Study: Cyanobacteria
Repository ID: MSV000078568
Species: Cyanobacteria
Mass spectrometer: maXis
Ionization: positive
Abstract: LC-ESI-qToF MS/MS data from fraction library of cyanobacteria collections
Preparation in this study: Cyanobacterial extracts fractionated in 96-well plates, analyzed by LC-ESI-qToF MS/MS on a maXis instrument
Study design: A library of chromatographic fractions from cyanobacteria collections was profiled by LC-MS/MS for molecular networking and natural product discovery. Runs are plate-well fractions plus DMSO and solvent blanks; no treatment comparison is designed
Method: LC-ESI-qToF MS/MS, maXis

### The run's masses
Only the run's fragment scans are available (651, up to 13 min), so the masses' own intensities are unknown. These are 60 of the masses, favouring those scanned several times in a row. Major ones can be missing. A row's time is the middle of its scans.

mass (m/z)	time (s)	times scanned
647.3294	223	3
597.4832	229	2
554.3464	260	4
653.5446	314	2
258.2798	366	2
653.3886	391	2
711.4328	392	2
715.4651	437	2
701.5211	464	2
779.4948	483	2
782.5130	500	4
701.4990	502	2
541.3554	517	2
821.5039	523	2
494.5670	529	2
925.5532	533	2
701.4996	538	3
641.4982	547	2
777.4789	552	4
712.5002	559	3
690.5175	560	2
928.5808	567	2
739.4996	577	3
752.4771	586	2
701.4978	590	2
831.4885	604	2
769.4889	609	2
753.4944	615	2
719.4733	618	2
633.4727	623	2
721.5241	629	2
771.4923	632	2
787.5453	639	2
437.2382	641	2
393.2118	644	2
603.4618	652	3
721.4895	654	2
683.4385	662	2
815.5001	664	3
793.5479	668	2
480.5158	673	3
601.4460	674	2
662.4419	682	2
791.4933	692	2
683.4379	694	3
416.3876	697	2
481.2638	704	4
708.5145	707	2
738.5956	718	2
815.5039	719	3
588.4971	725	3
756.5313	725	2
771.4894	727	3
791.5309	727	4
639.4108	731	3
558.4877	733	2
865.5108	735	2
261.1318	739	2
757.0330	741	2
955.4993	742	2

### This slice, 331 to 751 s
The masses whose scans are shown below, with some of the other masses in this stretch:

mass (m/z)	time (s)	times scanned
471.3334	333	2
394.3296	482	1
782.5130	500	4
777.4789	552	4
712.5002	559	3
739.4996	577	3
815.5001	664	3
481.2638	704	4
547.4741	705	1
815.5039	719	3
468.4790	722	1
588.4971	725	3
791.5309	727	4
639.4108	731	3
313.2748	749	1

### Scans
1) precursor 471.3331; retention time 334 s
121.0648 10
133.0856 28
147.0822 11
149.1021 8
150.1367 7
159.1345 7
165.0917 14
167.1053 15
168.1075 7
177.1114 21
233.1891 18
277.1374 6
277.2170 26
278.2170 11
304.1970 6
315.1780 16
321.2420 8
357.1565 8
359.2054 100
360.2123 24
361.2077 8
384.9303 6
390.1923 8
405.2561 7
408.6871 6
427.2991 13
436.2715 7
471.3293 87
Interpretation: Tentative composition C26H47O7+. This ion alone may not settle the call. Estimated probability 0.80.
Annotated peaks: 471.3293 precursor | 359.2054 C18H31O7+ | 321.2420 C20H33O3+ | 315.1780 C16H27O6+ | 277.2170 C18H29O2+ | 233.1891 C16H25O+ | 167.1053 C10H15O2+ | 165.0917 C10H13O2+ | 147.0822 C10H11O+ | 121.0648 C8H9O+

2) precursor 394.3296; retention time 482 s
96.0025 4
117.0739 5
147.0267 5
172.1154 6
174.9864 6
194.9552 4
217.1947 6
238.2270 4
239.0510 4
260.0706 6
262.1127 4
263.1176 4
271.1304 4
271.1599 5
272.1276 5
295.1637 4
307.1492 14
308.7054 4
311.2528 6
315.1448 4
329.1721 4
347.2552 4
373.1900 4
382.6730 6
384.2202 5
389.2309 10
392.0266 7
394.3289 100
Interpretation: Tentative composition C22H45NNaO3+. This ion alone may not settle the call.

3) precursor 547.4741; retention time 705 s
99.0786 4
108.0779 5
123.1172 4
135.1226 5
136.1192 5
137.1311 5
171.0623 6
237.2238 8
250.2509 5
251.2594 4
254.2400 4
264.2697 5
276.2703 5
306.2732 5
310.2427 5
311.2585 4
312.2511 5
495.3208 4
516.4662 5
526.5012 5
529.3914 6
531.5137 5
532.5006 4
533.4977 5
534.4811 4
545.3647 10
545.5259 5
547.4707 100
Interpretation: Tentative composition C35H63O4+. This ion alone may not settle the call.

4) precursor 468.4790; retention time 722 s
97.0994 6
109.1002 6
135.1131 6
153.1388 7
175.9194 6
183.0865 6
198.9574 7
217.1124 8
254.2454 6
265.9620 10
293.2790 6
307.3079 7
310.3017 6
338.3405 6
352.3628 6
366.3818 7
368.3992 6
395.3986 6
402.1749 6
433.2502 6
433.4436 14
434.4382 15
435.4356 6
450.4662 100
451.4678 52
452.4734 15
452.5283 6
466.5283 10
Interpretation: Tentative composition C30H62NO2+. Estimated probability 0.60.
Annotated peaks: 450.4662 C30H60NO+ (H2O lost) | 434.4382 C29H56NO+ | 433.4436 C30H57O+ (H2O + NH3 lost) | 338.3405 C22H44NO+ | 254.2454 C16H32NO+ | 109.1002 C8H13+ | 97.0994 C7H13+

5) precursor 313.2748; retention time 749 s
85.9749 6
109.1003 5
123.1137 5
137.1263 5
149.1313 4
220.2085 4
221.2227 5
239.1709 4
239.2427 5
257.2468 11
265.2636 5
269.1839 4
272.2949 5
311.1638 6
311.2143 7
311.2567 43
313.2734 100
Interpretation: Tentative composition C19H37O3+. Possibly formed in the source.

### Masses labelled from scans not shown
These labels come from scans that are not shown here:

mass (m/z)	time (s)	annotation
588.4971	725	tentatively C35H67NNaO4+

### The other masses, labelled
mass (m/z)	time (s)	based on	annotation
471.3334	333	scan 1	tentatively C26H47O7+
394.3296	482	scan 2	tentatively C22H45NNaO3+
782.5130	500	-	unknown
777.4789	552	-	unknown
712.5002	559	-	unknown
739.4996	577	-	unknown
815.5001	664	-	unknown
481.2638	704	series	likely a PEG-type polymer or detergent, in a series with steps of C2H4O
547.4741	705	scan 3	tentatively C35H63O4+
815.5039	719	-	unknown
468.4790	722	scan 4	tentatively C30H62NO2+
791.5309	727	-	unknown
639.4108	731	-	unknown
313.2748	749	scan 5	tentatively C19H37O3+